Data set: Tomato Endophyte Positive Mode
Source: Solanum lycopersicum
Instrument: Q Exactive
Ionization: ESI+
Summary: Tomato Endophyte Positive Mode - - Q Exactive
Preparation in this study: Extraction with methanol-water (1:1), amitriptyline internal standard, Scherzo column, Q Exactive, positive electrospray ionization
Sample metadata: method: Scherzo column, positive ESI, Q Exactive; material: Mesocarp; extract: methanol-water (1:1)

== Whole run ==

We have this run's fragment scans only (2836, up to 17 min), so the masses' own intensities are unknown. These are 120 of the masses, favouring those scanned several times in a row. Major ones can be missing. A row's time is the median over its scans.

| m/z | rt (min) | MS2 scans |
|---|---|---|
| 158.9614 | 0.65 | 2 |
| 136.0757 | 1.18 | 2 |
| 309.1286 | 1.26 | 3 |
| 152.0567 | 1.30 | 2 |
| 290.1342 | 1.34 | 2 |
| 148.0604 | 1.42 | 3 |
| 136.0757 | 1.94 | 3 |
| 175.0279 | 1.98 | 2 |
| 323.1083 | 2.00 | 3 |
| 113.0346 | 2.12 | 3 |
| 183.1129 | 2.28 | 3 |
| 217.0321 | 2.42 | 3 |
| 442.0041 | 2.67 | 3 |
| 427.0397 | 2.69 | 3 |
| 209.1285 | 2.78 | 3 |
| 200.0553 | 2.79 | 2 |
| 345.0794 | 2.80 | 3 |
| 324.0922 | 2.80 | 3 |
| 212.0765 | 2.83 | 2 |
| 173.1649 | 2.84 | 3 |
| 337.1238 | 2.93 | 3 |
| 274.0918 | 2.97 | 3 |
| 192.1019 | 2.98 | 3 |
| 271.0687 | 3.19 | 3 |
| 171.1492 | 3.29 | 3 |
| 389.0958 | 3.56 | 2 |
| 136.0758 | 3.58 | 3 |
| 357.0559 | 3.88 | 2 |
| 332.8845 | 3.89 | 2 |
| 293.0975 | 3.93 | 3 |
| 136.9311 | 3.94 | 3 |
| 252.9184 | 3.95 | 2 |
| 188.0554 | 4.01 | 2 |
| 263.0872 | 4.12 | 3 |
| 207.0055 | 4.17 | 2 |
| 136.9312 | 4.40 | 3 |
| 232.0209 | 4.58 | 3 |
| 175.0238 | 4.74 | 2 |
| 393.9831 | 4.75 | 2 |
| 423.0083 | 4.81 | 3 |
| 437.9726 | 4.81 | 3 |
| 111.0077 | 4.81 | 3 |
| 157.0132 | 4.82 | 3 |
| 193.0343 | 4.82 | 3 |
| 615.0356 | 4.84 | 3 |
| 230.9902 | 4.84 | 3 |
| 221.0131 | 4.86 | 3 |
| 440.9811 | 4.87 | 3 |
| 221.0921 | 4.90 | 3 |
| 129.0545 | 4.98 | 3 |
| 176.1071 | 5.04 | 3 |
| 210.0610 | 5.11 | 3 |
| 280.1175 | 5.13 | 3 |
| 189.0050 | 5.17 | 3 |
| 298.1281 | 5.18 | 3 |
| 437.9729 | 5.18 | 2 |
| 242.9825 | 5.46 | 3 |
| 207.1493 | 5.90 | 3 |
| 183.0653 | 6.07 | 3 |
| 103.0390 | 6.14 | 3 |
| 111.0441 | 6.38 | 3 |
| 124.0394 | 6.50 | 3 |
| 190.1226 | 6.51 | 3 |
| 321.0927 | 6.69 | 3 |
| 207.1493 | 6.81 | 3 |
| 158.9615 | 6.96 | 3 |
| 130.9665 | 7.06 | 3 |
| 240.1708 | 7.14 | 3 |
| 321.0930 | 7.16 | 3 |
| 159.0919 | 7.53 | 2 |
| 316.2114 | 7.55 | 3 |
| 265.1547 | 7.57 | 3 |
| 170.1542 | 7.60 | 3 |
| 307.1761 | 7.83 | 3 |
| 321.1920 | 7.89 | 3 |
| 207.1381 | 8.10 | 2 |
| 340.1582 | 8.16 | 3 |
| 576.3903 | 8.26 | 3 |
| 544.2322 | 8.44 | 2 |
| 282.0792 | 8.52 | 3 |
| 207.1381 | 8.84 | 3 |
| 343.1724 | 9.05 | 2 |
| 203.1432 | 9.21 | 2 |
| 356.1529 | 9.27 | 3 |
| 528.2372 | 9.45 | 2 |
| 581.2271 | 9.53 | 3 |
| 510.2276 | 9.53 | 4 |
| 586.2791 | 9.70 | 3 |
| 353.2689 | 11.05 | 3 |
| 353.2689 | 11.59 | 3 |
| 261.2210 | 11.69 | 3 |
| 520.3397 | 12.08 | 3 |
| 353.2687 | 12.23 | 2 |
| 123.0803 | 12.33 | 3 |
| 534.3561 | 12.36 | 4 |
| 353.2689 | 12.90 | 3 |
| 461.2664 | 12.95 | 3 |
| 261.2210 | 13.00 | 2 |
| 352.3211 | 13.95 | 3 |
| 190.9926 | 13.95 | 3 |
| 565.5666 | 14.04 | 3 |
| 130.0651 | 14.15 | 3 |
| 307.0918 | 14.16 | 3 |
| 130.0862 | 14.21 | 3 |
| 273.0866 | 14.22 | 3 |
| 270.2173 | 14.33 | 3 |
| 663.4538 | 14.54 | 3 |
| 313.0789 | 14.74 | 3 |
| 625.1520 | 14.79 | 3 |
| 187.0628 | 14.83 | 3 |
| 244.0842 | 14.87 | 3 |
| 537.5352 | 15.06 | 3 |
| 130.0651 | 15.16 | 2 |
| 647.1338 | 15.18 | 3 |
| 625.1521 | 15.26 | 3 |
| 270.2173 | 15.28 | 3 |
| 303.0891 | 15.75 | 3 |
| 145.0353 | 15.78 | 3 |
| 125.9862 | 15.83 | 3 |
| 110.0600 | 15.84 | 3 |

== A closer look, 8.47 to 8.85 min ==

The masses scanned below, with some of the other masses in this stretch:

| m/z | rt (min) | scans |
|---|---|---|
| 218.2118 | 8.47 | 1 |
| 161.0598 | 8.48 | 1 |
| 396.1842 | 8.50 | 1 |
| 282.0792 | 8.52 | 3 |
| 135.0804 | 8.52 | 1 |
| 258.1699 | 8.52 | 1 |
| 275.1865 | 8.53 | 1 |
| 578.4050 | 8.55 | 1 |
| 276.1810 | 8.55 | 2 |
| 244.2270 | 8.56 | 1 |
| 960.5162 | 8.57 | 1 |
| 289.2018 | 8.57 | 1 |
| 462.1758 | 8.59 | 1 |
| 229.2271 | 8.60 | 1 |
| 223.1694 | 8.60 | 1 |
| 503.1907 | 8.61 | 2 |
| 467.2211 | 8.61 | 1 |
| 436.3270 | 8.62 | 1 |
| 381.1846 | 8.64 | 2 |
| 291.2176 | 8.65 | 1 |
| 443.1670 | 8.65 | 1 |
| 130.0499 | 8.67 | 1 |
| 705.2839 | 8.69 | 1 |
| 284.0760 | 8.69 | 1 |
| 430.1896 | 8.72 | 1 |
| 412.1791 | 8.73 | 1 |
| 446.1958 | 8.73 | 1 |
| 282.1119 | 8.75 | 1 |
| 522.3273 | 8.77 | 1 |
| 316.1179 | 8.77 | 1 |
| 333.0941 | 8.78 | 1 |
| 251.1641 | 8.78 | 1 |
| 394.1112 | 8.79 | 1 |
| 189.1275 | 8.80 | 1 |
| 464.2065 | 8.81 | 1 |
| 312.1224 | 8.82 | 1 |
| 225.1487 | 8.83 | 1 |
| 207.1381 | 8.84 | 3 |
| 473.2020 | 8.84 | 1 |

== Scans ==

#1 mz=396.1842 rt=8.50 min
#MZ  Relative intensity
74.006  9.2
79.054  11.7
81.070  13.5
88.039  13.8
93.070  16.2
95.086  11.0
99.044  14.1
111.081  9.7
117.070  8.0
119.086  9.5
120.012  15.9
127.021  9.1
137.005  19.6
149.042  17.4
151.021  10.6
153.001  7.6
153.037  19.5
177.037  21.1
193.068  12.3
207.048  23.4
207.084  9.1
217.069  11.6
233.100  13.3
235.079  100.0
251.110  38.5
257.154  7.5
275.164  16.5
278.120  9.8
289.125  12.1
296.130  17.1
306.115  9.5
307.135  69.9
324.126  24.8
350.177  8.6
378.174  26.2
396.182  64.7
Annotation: Tentative composition C20H30NO5S+. (p = 0.56).
Assigned peaks: 396.182 precursor | 378.174 C20H28NO4S+ (loss of H2O) | 350.177 C19H28NO3S+ (loss of CH2O2) | 324.126 C16H22NO4S+ (loss of C4H8O) | 307.135 C17H23O3S+ (loss of C3H7NO2) | 306.115 C16H20NO3S+ (loss of C4H10O2) | 289.125 C17H21O2S+ | 278.120 C15H20NO2S+ | 275.164 C17H23O3+ | 257.154 C17H21O2+ | 251.110 C14H19O2S+ | 235.079 C13H15O2S+ | 233.100 C14H17OS+ | 217.069 C13H13OS+ | 207.084 C12H15OS+ | 207.048 C11H11O2S+ | 193.068 C11H13OS+ | 177.037 C10H9OS+ | 153.037 C8H9OS+ | 153.001 C7H5O2S+ | 151.021 C8H7OS+ | 149.042 C9H9S+ | 137.005 C7H5OS+ | 127.021 C6H7OS+ | 120.012 C3H6NO2S+ | 119.086 C9H11+ | 117.070 C9H9+ | 111.081 C7H11O+ | 99.044 C5H7O2+ | 95.086 C7H11+ | 93.070 C7H9+ | 88.039 C3H6NO2+ | 81.070 C6H9+ | 79.054 C6H7+ | 74.006 C2H4NS+

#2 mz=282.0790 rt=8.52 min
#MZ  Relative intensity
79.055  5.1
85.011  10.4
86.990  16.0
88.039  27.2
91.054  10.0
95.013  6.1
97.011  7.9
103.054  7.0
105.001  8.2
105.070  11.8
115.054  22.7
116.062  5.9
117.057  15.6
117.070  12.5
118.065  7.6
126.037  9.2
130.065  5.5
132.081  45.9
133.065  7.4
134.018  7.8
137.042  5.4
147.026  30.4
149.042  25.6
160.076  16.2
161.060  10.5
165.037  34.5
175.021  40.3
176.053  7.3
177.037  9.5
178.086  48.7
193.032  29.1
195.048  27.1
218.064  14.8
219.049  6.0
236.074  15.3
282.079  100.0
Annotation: Tentative composition C13H16NO4S+. (p = 0.78).
Assigned peaks: 282.079 precursor | 236.074 C12H14NO2S+ (loss of CH2O2) | 218.064 C12H12NOS+ (loss of CH2O2 + H2O) | 195.048 C10H11O2S+ (loss of C3H5NO2) | 193.032 C10H9O2S+ (loss of C3H7NO2) | 178.086 C10H12NO2+ | 177.037 C10H9OS+ | 176.053 C10H10NS+ | 175.021 C10H7OS+ | 165.037 C9H9OS+ | 161.060 C10H9O2+ | 160.076 C10H10NO+ | 149.042 C9H9S+ | 147.026 C9H7S+ | 137.042 C8H9S+ | 134.018 C8H6S+• | 133.065 C9H9O+ | 132.081 C9H10N+ | 130.065 C9H8N+ | 126.037 C6H8NS+ | 118.065 C8H8N+ | 117.070 C9H9+ | 117.057 C8H7N+• | 116.062 C9H8+• | 115.054 C9H7+ | 105.070 C8H9+ | 105.001 C3H5O2S+ | 103.054 C8H7+ | 97.011 C5H5S+ | 95.013 C5H3O2+ | 91.054 C7H7+ | 88.039 C3H6NO2+ | 86.990 C3H3OS+ | 85.011 C4H5S+ | 79.055 C6H7+

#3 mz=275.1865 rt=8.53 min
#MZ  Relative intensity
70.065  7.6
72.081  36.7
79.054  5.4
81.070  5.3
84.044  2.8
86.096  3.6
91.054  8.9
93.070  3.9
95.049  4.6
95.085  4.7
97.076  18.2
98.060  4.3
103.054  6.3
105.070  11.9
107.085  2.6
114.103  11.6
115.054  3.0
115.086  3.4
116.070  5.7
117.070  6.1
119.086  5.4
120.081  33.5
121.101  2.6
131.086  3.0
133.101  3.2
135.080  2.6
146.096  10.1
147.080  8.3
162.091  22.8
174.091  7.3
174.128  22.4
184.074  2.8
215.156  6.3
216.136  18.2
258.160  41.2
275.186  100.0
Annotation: Best formula C15H22N4O as [M+H]+; not identified further.
Assigned peaks: 275.186 precursor | 258.160 C15H20N3O+ (loss of NH3) | 216.136 C12H16N4+• | 174.128 C12H16N+ | 174.091 C11H12NO+ | 162.091 C10H12NO+ | 147.080 C10H11O+ | 146.096 C10H12N+ | 135.080 C9H11O+ | 133.101 C10H13+ | 131.086 C10H11+ | 121.101 C9H13+ | 120.081 C8H10N+ | 119.086 C9H11+ | 117.070 C9H9+ | 115.086 C5H11N2O+ | 115.054 C9H7+ | 114.103 C5H12N3+ | 107.085 C8H11+ | 105.070 C8H9+ | 103.054 C8H7+ | 98.060 C5H8NO+ | 97.076 C5H9N2+ | 95.085 C7H11+ | 95.049 C6H7O+ | 93.070 C7H9+ | 91.054 C7H7+ | 86.096 C5H12N+ | 84.044 C4H6NO+ | 81.070 C6H9+ | 79.054 C6H7+ | 72.081 C4H10N+ | 70.065 C4H8N+

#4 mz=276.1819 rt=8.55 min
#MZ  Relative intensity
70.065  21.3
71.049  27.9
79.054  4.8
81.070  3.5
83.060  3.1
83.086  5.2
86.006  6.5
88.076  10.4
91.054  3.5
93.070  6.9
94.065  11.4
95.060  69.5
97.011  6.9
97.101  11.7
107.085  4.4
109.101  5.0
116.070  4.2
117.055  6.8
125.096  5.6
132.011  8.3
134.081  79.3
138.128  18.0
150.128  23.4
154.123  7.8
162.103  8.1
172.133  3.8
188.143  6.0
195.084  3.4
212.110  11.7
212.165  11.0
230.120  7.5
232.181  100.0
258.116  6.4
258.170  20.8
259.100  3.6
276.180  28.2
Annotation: Ion C13H26NO5+, likely [M+H]+ of C13H25NO5; structure open. This scan alone may not settle the call. (p = 0.72).
Assigned peaks: 276.180 precursor | 258.170 C13H24NO4+ (loss of H2O) | 212.165 C12H22NO2+ (loss of CH2O2 + H2O) | 154.123 C9H16NO+ | 150.128 C10H16N+ | 138.128 C9H16N+ | 134.081 C5H12NO3+ | 125.096 C8H13O+ | 117.055 C5H9O3+ | 116.070 C5H10NO2+ | 109.101 C8H13+ | 107.085 C8H11+ | 97.101 C7H13+ | 94.065 C6H8N+ | 93.070 C7H9+ | 88.076 C4H10NO+ | 83.086 C6H11+ | 79.054 C6H7+ | 71.049 C4H7O+ | 70.065 C4H8N+

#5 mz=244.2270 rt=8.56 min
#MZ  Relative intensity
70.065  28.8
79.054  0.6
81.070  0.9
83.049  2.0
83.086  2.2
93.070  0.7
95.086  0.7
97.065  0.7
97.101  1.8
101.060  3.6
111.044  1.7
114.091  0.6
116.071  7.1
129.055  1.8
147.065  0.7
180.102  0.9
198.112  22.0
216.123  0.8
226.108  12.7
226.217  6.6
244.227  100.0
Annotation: The ion is C14H30NO2+. (p = 0.95).
Assigned peaks: 244.227 precursor | 226.217 C14H28NO+ (loss of H2O) | 116.071 C5H10NO2+ | 101.060 C5H9O2+ | 97.101 C7H13+ | 83.086 C6H11+ | 83.049 C5H7O+ | 70.065 C4H8N+

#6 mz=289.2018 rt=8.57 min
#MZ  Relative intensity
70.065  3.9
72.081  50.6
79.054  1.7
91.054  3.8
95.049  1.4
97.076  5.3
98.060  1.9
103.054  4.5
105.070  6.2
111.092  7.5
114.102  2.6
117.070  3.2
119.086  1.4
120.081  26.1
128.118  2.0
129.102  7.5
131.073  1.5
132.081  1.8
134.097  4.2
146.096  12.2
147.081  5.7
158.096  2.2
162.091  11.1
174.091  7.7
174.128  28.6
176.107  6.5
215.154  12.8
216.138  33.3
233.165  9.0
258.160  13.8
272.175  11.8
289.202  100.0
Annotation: Formula only (level 4): C16H24N4O, [M+H]+.
Assigned peaks: 289.202 precursor | 272.175 C16H22N3O+ (loss of NH3) | 258.160 C15H20N3O+ (loss of CH5N) | 233.165 C14H21N2O+ (loss of C2H4N2) | 216.138 C14H18NO+ (loss of C2H7N3) | 215.154 C14H19N2+ (loss of C2H6N2O) | 176.107 C11H14NO+ | 174.128 C12H16N+ | 174.091 C11H12NO+ | 162.091 C10H12NO+ | 158.096 C11H12N+ | 147.081 C10H11O+ | 146.096 C10H12N+ | 134.097 C9H12N+ | 129.102 C6H13N2O+ | 128.118 C6H14N3+ | 120.081 C8H10N+ | 117.070 C9H9+ | 114.102 C5H12N3+ | 111.092 C6H11N2+ | 105.070 C8H9+ | 103.054 C8H7+ | 97.076 C5H9N2+ | 91.054 C7H7+ | 72.081 C4H10N+ | 70.065 C4H8N+

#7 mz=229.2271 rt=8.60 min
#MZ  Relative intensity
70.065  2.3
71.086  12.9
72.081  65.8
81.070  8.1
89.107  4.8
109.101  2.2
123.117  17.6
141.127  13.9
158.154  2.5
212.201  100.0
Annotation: Level 2: C13H28N2O | [M+H]+ | CCCCCCCCC(=O)NCCCCN.
Assigned peaks: 212.201 C13H26NO+ (loss of NH3) | 158.154 C9H20NO+ (*NC(=O)CCCCCCCC) | 141.127 C9H17O+ (*C(=O)CCCCCCCC) | 123.117 C9H15+ | 89.107 C4H13N2+ (*NCCCCN) | 81.070 C6H9+ | 72.081 C4H10N+ (*CCCCN) | 71.086 C5H11+ (*CCCCC)

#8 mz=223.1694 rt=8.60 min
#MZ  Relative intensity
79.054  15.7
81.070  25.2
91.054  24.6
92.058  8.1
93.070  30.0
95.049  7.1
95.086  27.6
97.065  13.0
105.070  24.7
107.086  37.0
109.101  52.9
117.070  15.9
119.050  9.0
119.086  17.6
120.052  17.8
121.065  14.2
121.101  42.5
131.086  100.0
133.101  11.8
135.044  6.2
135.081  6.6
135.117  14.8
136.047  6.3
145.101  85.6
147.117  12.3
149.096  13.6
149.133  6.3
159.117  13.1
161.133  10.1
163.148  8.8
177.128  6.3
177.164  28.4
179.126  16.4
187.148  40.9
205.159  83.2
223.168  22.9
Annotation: Ion C14H23O2+, likely [M+H]+ of C14H22O2; structure open. (p = 0.72).
Assigned peaks: 223.168 precursor | 205.159 C14H21O+ (loss of H2O) | 187.148 C14H19+ (loss of 2 H2O) | 177.164 C13H21+ (loss of CH2O2) | 177.128 C12H17O+ (loss of C2H6O) | 163.148 C12H19+ (loss of C2H4O2) | 161.133 C12H17+ (loss of C2H6O2) | 159.117 C12H15+ | 149.133 C11H17+ (loss of C3H6O2) | 149.096 C10H13O+ (loss of C4H10O) | 147.117 C11H15+ (loss of C3H8O2) | 145.101 C11H13+ | 135.117 C10H15+ (loss of C4H8O2) | 135.081 C9H11O+ (loss of C5H12O) | 133.101 C10H13+ (loss of C4H10O2) | 121.101 C9H13+ | 121.065 C8H9O+ | 119.086 C9H11+ | 119.050 C8H7O+ | 117.070 C9H9+ | 109.101 C8H13+ | 107.086 C8H11+ | 105.070 C8H9+ | 97.065 C6H9O+ | 95.086 C7H11+ | 95.049 C6H7O+ | 93.070 C7H9+ | 91.054 C7H7+ | 81.070 C6H9+ | 79.054 C6H7+

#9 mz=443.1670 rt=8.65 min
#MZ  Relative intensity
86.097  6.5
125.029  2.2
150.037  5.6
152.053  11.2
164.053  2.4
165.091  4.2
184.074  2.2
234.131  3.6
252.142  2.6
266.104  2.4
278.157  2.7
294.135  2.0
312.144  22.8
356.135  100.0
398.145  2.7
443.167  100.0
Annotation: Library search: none. Formula candidates: C20H31N2O5S2+ 0.55. Top candidate: [M+H]+ of C20H30N2O5S2. Assuming C20H31N2O5S2+: fragments: 356.135 C17H26NO3S2+, 312.144 C16H26NOS2+, 165.091 C10H13O2+, 152.053 C8H10NS+, 150.037 C8H8NS+, 86.097 C5H12N+.

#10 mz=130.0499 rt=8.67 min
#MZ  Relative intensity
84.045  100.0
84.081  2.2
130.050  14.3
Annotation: Ion C5H8NO3+, likely [M+H]+ of C5H7NO3; structure open. (p = 0.84).
Possible structures for C5H7NO3 [M+H]+ (probability): Pyroglutamic acid, O=C1CCC(C(=O)O)N1: 27% | none of these: 73%
Assigned peaks: 130.050 precursor | 84.045 C4H6NO+ (loss of CH2O2)

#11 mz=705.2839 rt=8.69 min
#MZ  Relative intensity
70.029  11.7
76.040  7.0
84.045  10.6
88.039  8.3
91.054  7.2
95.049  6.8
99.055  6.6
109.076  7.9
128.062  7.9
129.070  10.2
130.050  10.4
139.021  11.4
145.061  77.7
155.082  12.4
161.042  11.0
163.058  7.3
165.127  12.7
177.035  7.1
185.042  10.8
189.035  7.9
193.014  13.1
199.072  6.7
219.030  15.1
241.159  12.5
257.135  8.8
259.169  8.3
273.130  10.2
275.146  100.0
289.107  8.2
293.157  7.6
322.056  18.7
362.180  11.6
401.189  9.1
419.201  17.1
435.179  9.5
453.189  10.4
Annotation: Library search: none. Formula: undetermined. Fragments with one fitting formula: 155.082 C7H11N2O2+, 145.061 C5H9N2O3+, 130.050 C5H8NO3+, 129.070 C10H9+, 109.076 C6H9N2+, 99.055 C4H7N2O+, 91.054 C7H7+, 88.039 C3H6NO2+, 84.045 C4H6NO+, 76.040 C2H6NO2+, 70.029 C3H4NO+.

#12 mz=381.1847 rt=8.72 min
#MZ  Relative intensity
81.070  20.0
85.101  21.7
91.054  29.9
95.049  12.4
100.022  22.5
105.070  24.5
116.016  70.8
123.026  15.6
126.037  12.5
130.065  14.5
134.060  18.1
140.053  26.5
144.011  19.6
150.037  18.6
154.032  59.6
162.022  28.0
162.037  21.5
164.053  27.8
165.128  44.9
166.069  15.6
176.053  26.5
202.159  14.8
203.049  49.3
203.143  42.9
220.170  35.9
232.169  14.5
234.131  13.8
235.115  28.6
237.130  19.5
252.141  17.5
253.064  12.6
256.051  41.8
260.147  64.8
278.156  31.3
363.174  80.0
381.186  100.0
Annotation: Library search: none. Formula candidates: C19H29N2O4S+ 0.75. Top candidate: [M+H]+ of C19H28N2O4S. Assuming C19H29N2O4S+: fragments: 363.174 C19H27N2O3S+, 260.147 C16H22NS+, 253.064 C11H13N2O3S+, 252.141 C14H22NOS+, 237.130 C14H21OS+, 235.115 C14H19OS+, 234.131 C14H20NS+, 232.169 C15H22NO+, 220.170 C14H22NO+, 203.143 C14H19O+, 202.159 C14H20N+, 176.053 C10H10NS+, 166.069 C9H12NS+, 165.128 C11H17O+, 164.053 C9H10NS+, 162.037 C9H8NS+, 162.022 C5H8NO3S+, 154.032 C7H8NOS+, 150.037 C8H8NS+, 144.011 C5H6NO2S+, 140.053 C7H10NS+, 134.060 C8H8NO+, 130.065 C9H8N+, 126.037 C6H8NS+, 123.026 C7H7S+, 116.016 C4H6NOS+, 105.070 C8H9+, 100.022 C4H6NS+, 95.049 C6H7O+, 91.054 C7H7+, 85.101 C6H13+, 81.070 C6H9+. Precursor loses H2O to 363.174, C5H7NO3 to 252.141.

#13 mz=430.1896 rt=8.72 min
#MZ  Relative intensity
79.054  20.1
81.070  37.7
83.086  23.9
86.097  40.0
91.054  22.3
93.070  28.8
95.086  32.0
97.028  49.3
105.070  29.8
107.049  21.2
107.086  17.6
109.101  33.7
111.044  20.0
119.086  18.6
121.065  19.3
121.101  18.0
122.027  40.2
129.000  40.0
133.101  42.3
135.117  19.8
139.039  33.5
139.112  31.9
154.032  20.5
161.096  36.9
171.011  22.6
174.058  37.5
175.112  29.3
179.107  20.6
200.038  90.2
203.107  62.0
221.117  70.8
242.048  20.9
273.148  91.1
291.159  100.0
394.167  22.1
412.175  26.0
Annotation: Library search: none. Formula candidates: C20H32NO7S+ 0.87. Top candidate: [M+H]+ of C20H31NO7S. Assuming C20H32NO7S+: assigned product ions: 394.167 C20H28NO5S+, 291.159 C17H23O4+, 273.148 C17H21O3+, 242.048 C10H12NO4S+, 221.117 C13H17O3+, 203.107 C13H15O2+, 200.038 C8H10NO3S+, 179.107 C11H15O2+, 175.112 C12H15O+, 174.058 C7H12NO2S+, 171.011 C7H7O3S+, 161.096 C11H13O+, 154.032 C7H8NOS+, 139.112 C9H15O+, 139.039 C7H7O3+, 135.117 C10H15+, 133.101 C10H13+, 129.000 C5H5O2S+, 122.027 C3H8NO2S+, 121.101 C9H13+, 121.065 C8H9O+, 119.086 C9H11+, 111.044 C6H7O2+, 109.101 C8H13+, 107.086 C8H11+, 107.049 C7H7O+, 105.070 C8H9+, 97.028 C5H5O2+, 95.086 C7H11+, 93.070 C7H9+, 91.054 C7H7+, 86.097 C5H12N+, 83.086 C6H11+, 81.070 C6H9+, 79.054 C6H7+.

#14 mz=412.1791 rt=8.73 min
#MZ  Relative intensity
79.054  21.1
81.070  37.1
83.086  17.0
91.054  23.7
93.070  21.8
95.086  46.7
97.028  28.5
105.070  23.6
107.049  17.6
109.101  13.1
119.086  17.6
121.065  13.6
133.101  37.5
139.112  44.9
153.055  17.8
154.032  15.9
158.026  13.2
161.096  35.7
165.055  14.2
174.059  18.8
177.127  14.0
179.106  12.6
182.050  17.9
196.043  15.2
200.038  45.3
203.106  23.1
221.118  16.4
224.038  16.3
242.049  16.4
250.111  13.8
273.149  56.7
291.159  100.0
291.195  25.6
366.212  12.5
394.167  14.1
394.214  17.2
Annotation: Tentative composition C20H30NO6S+. (p = 0.70).
Assigned peaks: 394.167 C20H28NO5S+ (loss of H2O) | 291.195 C18H27O3+ | 291.159 C17H23O4+ | 273.149 C17H21O3+ | 250.111 C10H20NO4S+ | 242.049 C10H12NO4S+ | 224.038 C10H10NO3S+ | 203.106 C13H15O2+ | 200.038 C8H10NO3S+ | 196.043 C9H10NO2S+ | 179.106 C11H15O2+ | 177.127 C12H17O+ | 174.059 C7H12NO2S+ | 165.055 C9H9O3+ | 161.096 C11H13O+ | 158.026 C6H8NO2S+ | 154.032 C7H8NOS+ | 153.055 C8H9O3+ | 139.112 C9H15O+ | 133.101 C10H13+ | 121.065 C8H9O+ | 119.086 C9H11+ | 109.101 C8H13+ | 107.049 C7H7O+ | 105.070 C8H9+ | 97.028 C5H5O2+ | 95.086 C7H11+ | 93.070 C7H9+ | 91.054 C7H7+ | 83.086 C6H11+ | 81.070 C6H9+ | 79.054 C6H7+

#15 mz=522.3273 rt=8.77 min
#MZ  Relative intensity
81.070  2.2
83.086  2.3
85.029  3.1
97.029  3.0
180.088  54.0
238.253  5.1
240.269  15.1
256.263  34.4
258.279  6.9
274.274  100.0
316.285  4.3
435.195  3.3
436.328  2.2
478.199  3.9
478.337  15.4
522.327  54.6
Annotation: Tentative composition C25H48NO10+. (p = 0.51).
Assigned peaks: 522.327 precursor | 478.337 C24H48NO8+ (loss of CO2) | 316.285 C18H38NO3+ | 274.274 C16H36NO2+ | 258.279 C16H36NO+ | 256.263 C16H34NO+ | 240.269 C16H34N+ | 238.253 C16H32N+

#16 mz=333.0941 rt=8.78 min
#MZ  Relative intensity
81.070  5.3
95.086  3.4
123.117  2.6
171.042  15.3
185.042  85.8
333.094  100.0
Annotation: Tentatively 1-O-trans-cinnamoyl-beta-D-glucopyranose, O=C(C=Cc1ccccc1)OC1OC(CO)C(O)C(O)C1O or a related isomer (C15H18O7, [M+Na]+). (p = 0.56).
Assigned peaks: 333.094 precursor | 185.042 C6H10NaO5+ | 171.042 C9H8NaO2+ | 81.070 C6H9+

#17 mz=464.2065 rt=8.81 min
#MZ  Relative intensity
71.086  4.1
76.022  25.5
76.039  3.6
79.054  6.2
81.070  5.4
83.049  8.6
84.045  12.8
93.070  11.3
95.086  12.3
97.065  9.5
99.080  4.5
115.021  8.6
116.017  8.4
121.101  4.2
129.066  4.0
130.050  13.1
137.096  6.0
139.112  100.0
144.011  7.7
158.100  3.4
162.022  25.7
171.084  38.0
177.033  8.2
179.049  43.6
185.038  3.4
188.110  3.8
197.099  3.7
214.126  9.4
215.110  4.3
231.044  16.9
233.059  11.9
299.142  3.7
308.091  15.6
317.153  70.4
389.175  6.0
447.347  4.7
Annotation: Ion C19H34N3O8S+, likely [M+H]+ of C19H33N3O8S; structure open. (p = 0.93).
Possible structures for C19H33N3O8S [M+H]+ (probability): GSHNA, CCCCCC1OC(O)CC1SCC(NC(=O)CCC(N)C(=O)O)C(=O)NCC(=O)O: 26% | 4-hydroxynonenal glutathione, CCCCCC(O)C(CC=O)SCC(NC(=O)CCC(N)C(=O)O)C(=O)NCC(=O)O: 19% | none of these: 55%
Assigned peaks: 389.175 C17H29N2O6S+ (loss of C2H5NO2) | 317.153 C14H25N2O4S+ | 308.091 C10H18N3O6S+ | 215.110 C11H19O2S+ | 214.126 C11H20NOS+ | 171.084 C9H15OS+ | 162.022 C5H8NO3S+ | 144.011 C5H6NO2S+ | 139.112 C9H15O+ | 137.096 C9H13O+ | 130.050 C5H8NO3+ | 121.101 C9H13+ | 116.017 C4H6NOS+ | 115.021 C5H7OS+ | 99.080 C6H11O+ | 97.065 C6H9O+ | 95.086 C7H11+ | 93.070 C7H9+ | 84.045 C4H6NO+ | 83.049 C5H7O+ | 81.070 C6H9+ | 79.054 C6H7+ | 76.022 C2H6NS+ | 71.086 C5H11+

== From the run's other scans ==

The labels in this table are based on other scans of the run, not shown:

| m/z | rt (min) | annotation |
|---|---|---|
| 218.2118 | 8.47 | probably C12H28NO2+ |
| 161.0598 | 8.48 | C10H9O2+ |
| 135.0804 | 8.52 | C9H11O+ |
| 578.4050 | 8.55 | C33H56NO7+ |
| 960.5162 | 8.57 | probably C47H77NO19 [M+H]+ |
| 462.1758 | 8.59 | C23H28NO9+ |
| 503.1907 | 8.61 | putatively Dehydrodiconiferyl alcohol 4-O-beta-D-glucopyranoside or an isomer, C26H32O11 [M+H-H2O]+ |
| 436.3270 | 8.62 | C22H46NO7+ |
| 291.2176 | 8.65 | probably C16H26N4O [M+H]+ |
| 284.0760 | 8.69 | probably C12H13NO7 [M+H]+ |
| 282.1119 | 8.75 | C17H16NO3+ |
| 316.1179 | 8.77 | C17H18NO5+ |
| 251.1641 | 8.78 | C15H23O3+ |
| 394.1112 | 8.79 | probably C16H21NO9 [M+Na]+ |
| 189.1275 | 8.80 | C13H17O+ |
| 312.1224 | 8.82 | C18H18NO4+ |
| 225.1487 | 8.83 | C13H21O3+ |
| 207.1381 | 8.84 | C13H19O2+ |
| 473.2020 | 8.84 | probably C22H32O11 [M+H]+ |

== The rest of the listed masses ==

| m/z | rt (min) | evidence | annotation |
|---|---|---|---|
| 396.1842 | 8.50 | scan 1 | tentatively C20H30NO5S+ |
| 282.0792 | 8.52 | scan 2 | tentatively C13H16NO4S+ |
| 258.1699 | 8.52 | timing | probably [M+H-H2O]+ of the molecule that gives 276.1810 (C13H25NO5) |
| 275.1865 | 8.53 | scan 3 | probably C15H22N4O [M+H]+ |
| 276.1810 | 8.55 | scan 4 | probably C13H25NO5 [M+H]+ |
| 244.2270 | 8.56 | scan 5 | C14H30NO2+ |
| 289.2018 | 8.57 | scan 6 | probably C16H24N4O [M+H]+ |
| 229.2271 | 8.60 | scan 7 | putatively CCCCCCCCC(=O)NCCCCN, C13H28N2O [M+H]+ |
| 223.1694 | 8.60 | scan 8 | probably C14H22O2 [M+H]+ |
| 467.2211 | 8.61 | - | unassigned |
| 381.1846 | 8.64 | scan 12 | unassigned |
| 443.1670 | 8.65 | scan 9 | unassigned |
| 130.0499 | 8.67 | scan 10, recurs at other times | probably C5H7NO3 [M+H]+ (perhaps background, or a peak's tail) |
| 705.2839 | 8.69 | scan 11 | unassigned |
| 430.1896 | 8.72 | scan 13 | unassigned |
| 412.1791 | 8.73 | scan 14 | tentatively C20H30NO6S+ |
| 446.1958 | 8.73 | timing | probably [M+H-H2O]+ of the molecule that gives 464.2065 (C19H33N3O8S) |
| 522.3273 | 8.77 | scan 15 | tentatively C25H48NO10+ |
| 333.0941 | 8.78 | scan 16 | tentatively 1-O-trans-cinnamoyl-beta-D-glucopyranose or an isomer, C15H18O7 [M+Na]+ |
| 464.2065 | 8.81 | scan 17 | probably C19H33N3O8S [M+H]+ |

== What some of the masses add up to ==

- At 8.55 min, 2 masses probably come from one molecule, C13H25NO5: 276.1810 [M+H]+ and 258.1699 [M+H-H2O]+.
- At 8.81 min, 2 masses probably come from one molecule, C19H33N3O8S: 464.2065 [M+H]+ and 446.1958 [M+H-H2O]+.